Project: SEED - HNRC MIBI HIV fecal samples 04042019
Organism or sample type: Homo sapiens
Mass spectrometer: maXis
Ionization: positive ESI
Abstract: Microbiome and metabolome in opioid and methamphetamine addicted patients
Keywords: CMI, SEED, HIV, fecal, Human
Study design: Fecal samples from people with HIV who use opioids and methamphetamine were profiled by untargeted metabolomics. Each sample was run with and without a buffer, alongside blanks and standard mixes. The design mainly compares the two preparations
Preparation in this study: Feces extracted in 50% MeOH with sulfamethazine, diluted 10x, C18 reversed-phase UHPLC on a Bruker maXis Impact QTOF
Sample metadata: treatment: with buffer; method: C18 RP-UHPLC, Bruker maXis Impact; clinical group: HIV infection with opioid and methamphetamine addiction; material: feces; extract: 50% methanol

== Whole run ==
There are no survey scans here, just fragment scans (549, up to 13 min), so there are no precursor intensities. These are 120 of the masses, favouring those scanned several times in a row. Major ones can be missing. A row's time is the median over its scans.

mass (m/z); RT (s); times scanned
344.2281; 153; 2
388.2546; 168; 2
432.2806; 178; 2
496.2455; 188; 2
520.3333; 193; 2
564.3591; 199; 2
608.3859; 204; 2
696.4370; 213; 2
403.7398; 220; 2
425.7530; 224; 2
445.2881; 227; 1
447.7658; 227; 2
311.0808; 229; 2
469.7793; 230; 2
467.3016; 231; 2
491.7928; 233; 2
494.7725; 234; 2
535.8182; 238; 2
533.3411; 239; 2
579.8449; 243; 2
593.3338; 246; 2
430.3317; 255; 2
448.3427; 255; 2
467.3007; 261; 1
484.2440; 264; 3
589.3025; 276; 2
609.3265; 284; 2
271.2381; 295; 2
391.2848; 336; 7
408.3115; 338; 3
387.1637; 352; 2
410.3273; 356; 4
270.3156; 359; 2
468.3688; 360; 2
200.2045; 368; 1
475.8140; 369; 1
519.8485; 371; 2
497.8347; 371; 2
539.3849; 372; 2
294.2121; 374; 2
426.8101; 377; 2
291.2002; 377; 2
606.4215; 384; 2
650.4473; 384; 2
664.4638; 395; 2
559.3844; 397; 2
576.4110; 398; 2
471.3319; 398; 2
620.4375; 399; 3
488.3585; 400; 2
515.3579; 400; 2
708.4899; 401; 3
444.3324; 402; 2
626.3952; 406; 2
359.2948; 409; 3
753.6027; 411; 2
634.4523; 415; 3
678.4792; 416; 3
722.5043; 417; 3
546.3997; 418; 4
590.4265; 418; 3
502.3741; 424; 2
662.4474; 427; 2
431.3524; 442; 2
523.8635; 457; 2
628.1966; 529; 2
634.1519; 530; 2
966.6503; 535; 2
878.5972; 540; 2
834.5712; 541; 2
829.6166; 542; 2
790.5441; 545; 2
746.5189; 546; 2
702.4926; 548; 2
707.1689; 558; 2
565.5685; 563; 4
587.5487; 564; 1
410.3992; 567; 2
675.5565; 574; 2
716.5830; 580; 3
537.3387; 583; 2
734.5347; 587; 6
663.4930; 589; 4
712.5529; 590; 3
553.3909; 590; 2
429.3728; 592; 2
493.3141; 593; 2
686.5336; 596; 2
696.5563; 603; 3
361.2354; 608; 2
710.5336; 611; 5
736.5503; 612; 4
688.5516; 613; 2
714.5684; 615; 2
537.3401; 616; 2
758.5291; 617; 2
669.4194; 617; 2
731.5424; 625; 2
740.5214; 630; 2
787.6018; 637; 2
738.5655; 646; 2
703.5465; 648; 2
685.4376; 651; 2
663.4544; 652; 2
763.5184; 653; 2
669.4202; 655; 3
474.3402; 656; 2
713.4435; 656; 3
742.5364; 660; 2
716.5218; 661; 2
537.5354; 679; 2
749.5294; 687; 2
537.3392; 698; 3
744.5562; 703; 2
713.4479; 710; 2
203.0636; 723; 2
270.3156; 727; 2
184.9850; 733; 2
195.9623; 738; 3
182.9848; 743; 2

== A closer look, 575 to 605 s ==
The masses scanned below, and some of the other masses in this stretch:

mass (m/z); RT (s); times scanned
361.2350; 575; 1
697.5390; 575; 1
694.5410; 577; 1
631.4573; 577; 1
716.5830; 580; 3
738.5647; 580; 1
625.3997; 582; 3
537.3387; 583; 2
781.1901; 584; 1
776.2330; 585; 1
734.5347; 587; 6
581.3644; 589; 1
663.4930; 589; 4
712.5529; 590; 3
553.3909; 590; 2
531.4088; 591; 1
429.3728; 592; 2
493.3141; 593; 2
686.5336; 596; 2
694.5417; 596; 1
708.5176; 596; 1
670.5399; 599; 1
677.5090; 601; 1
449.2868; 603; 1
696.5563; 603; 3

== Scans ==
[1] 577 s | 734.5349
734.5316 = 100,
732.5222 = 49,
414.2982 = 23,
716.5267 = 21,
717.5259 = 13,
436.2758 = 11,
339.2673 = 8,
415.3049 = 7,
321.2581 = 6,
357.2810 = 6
Tentative composition C44H73NNaO6+. This scan alone may not settle the call.

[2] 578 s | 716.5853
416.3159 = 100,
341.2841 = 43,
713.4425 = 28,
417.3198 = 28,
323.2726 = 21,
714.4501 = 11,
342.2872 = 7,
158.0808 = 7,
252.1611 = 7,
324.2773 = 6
Tentative composition C44H78NO6+.
Structure candidates for C44H77NO6 [M+H]+, most likely first: CCCCCCC(O)CCCCCCCCCCC(=O)OC1CCC2(C)C(CCC3C2CCC2(C)C(C(C)CCC(=O)NCC(=O)O)CCC32)C1 (in silico): 0.18; none of these: 0.82
Peaks: m/z 158.0808 C7H12NO3+; m/z 323.2726 C24H35+; m/z 341.2841 C24H37O+; m/z 416.3159 C26H42NO3+

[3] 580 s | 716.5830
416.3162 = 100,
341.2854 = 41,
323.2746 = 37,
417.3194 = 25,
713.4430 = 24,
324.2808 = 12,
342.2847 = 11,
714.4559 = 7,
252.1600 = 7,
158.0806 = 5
Tentative composition C44H78NO6+. This scan alone may not settle the call.

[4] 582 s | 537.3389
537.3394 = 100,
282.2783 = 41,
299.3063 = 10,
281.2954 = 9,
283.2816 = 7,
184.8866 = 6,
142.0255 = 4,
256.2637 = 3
Ranked ion formulas (unconfirmed): C25H49N2O10+ 0.08. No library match.

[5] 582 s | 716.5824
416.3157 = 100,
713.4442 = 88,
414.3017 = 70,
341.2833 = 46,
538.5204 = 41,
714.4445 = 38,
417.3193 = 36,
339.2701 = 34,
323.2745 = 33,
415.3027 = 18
Ion formula C44H78NO6+; adduct and structure open.

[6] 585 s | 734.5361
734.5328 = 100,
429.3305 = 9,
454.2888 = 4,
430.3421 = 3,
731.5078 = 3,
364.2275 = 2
Tentative composition C44H73NNaO6+. This scan alone may not settle the call.

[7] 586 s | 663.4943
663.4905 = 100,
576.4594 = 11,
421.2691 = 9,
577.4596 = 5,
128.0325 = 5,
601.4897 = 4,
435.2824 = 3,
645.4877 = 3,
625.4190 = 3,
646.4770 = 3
Ion formula C36H68N2NaO7+; adduct and structure open. This scan alone may not settle the call.

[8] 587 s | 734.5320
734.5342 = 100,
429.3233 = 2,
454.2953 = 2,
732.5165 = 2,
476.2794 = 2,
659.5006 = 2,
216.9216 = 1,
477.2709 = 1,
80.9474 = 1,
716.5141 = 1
Tentative composition C44H73NNaO6+. This scan alone may not settle the call.

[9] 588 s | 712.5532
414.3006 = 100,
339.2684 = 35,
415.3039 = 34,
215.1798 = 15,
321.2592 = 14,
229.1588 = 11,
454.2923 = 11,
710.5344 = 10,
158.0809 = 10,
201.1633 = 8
Tentatively CCCCCC=CCC=CCCCCCCCC(=O)OC1CCC2(C)C(CCC3C2CC(O)C2(C)C(C(C)CCC(=O)NCC(=O)O)CCC32)C1 or a related isomer (C44H73NO6, [M+H]+). Class: Steroids and steroid derivatives.
Peaks: m/z 158.0809 C7H12NO3+; m/z 201.1633 C15H21+; m/z 229.1588 C16H21O+; m/z 339.2684 C24H35O+; m/z 414.3006 C26H40NO3+; m/z 454.2923 C28H40NO4+

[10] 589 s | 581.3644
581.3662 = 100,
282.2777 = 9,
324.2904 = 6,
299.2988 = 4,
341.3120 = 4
Tentative composition C30H54NaO9+. This ion alone may not settle the call.

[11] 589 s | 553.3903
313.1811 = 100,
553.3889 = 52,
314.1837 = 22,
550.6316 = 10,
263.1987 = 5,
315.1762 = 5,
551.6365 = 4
Likely formula C30H58O5S ([M+Na]+, ion C30H58NaO5S+).
Structure candidates for C30H58O5S [M+Na]+, most likely first: Didodecyl 3,3'-sulphinylbispropionate, CCCCCCCCCCCCOC(=O)CC[S+]([O-])CCC(=O)OCCCCCCCCCCCC: 0.37; none of these: 0.63

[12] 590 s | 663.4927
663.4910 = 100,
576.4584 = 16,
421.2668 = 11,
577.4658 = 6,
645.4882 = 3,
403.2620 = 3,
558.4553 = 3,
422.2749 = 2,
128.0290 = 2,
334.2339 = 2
Tentatively Topostin D (D640), CCCCCCCCCCCCCC(CC(=O)NCC(=O)NC(CO)C(=O)O)OC(=O)CCCCCCCCCCCC(C)C or a related isomer (C36H68N2O7, [M+Na]+). Class: Carboxylic acids and derivatives.
Peaks: m/z 334.2339 C18H33NNaO3+; m/z 421.2668 C21H38N2NaO5+; m/z 663.4910 C36H68N2NaO7+ (precursor)

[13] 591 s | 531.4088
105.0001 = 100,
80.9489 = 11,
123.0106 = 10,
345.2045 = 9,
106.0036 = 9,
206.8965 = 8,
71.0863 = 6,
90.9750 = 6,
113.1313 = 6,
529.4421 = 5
Elutes with scan 11, and together they fit one molecule, C30H58O5S, as [M+Na]+ there and [M+H]+ here. That would make the ion C30H59O5S+.
Peaks: m/z 71.0863 C5H11+; m/z 105.0001 C3H5O2S+; m/z 113.1313 C8H17+; m/z 123.0106 C3H7O3S+

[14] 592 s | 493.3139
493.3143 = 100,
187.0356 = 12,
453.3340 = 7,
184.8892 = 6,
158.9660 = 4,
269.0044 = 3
Tentative composition C26H46NaO7+. This ion alone may not settle the call.

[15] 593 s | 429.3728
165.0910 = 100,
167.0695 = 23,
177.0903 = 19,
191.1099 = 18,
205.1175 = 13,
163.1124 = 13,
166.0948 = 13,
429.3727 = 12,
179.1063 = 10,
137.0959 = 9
Ion formula C29H49O2+; adduct and structure open. Class: Prenol lipids. This scan alone may not settle the call.
Peaks: m/z 137.0959 C9H13O+; m/z 165.0910 C10H13O2+; m/z 177.0903 C11H13O2+; m/z 179.1063 C11H15O2+; m/z 429.3727 C29H49O2+ (precursor)

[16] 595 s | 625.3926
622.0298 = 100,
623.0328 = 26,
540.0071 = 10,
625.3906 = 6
Ion formula C32H58NaO10+; adduct and structure open. This ion alone may not settle the call. Much of the strong signal is not assigned to this ion.

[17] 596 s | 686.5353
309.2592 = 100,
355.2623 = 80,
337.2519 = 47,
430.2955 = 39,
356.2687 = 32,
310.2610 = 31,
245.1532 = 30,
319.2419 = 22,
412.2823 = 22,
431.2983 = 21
Likely formula C42H71NO6 ([M+H]+, ion C42H72NO6+). Class: Steroids and steroid derivatives.
Structure candidates for C42H71NO6 [M+H]+, most likely first: CCCCCCCCCCCCCCCC(=O)OC1CCC2(C)C(CCC3C2CC(=O)C2(C)C(C(C)CCC(=O)NCC(=O)O)CCC32)C1 (in silico): 0.18; none of these: 0.82
Peaks: m/z 245.1532 C16H21O2+; m/z 319.2419 C24H31+; m/z 337.2519 C24H33O+; m/z 355.2623 C24H35O2+; m/z 356.2687 C24H36O2+•; m/z 412.2823 C26H38NO3+; m/z 430.2955 C26H40NO4+

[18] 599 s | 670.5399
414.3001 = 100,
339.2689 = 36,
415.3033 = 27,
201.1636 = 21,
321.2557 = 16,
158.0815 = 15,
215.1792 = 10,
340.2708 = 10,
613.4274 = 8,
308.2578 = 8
Tentatively CCCCCCCCCCCCCCCC(=O)OC1CCC2(C)C(CCC3C2CC(O)C2(C)C(C(C)CCC(=O)NCC(=O)O)CCC32)C1 or a related isomer (C42H73NO6, [M+H-H2O]+).
Peaks: m/z 158.0815 C7H12NO3+; m/z 201.1636 C15H21+; m/z 215.1792 C16H23+; m/z 308.2578 C19H34NO2+; m/z 321.2557 C24H33+; m/z 414.3001 C26H40NO3+

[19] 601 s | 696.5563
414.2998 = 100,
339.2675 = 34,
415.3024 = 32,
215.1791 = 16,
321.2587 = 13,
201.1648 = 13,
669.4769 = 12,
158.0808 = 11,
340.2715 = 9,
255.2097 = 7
Tentative composition C44H74NO5+.
Peaks: m/z 158.0808 C7H12NO3+; m/z 215.1791 C16H23+; m/z 255.2097 C19H27+; m/z 339.2675 C24H35O+; m/z 414.2998 C26H40NO3+

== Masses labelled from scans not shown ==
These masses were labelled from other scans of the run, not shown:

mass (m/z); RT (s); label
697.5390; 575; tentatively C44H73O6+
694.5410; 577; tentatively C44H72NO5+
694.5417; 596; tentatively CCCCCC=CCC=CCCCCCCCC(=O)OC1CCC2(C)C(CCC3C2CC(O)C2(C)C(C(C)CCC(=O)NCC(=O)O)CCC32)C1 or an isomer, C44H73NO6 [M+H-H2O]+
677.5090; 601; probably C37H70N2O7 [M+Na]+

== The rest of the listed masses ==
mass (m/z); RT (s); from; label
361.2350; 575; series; likely an ethoxylated polymer, one of a series 44.026 Da apart in neutral mass
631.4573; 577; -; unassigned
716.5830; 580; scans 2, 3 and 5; tentatively C44H78NO6+
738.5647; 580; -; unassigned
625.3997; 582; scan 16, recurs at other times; probably C32H58NaO10+ (the spectrum may be mixed) (perhaps background, or a peak's tail)
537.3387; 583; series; likely an ethoxylated polymer, one of a series 44.026 Da apart in neutral mass
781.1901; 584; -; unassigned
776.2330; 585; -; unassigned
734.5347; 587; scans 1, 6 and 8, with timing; probably [M+Na]+ of the molecule that gives 712.5529 (C44H73NO6)
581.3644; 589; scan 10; tentatively C30H54NaO9+, in a PEG-type series, so probably a contaminant
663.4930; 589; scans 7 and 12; tentatively Topostin D (D640) or an isomer, C36H68N2O7 [M+Na]+
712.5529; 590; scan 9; tentatively CCCCCC=CCC=CCCCCCCCC(=O)OC1CCC2(C)C(CCC3C2CC(O)C2(C)C(C(C)CCC(=O)NCC(=O)O)CCC32)C1 or an isomer, C44H73NO6 [M+H]+
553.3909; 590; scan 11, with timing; probably [M+Na]+ of the molecule that gives 531.4088 (C30H58O5S)
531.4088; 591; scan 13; probably C30H58O5S [M+H]+
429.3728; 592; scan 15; probably C29H49O2+
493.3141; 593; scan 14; tentatively C26H46NaO7+, in a PEG-type series, so probably a contaminant
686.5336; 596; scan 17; probably C42H71NO6 [M+H]+
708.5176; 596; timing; probably [M+Na]+ of the molecule that gives 686.5336 (C42H71NO6)
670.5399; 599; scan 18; tentatively CCCCCCCCCCCCCCCC(=O)OC1CCC2(C)C(CCC3C2CC(O)C2(C)C(C(C)CCC(=O)NCC(=O)O)CCC32)C1 or an isomer, C42H73NO6 [M+H-H2O]+
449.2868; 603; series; likely an ethoxylated polymer, one of a series 44.026 Da apart in neutral mass
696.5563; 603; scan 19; tentatively C44H74NO5+

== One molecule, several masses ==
- At 590 s, 2 masses probably come from one molecule, tentatively CCCCCC=CCC=CCCCCCCCC(=O)OC1CCC2(C)C(CCC3C2CC(O)C2(C)C(C(C)CCC(=O)NCC(=O)O)CCC32)C1 or an isomer (C44H73NO6): 712.5529 [M+H]+ and 734.5347 [M+Na]+.
- At 591 s, 2 masses probably come from one molecule, C30H58O5S: 531.4088 [M+H]+ and 553.3909 [M+Na]+.
- At 596 s, 2 masses probably come from one molecule, C42H71NO6: 686.5336 [M+H]+ and 708.5176 [M+Na]+.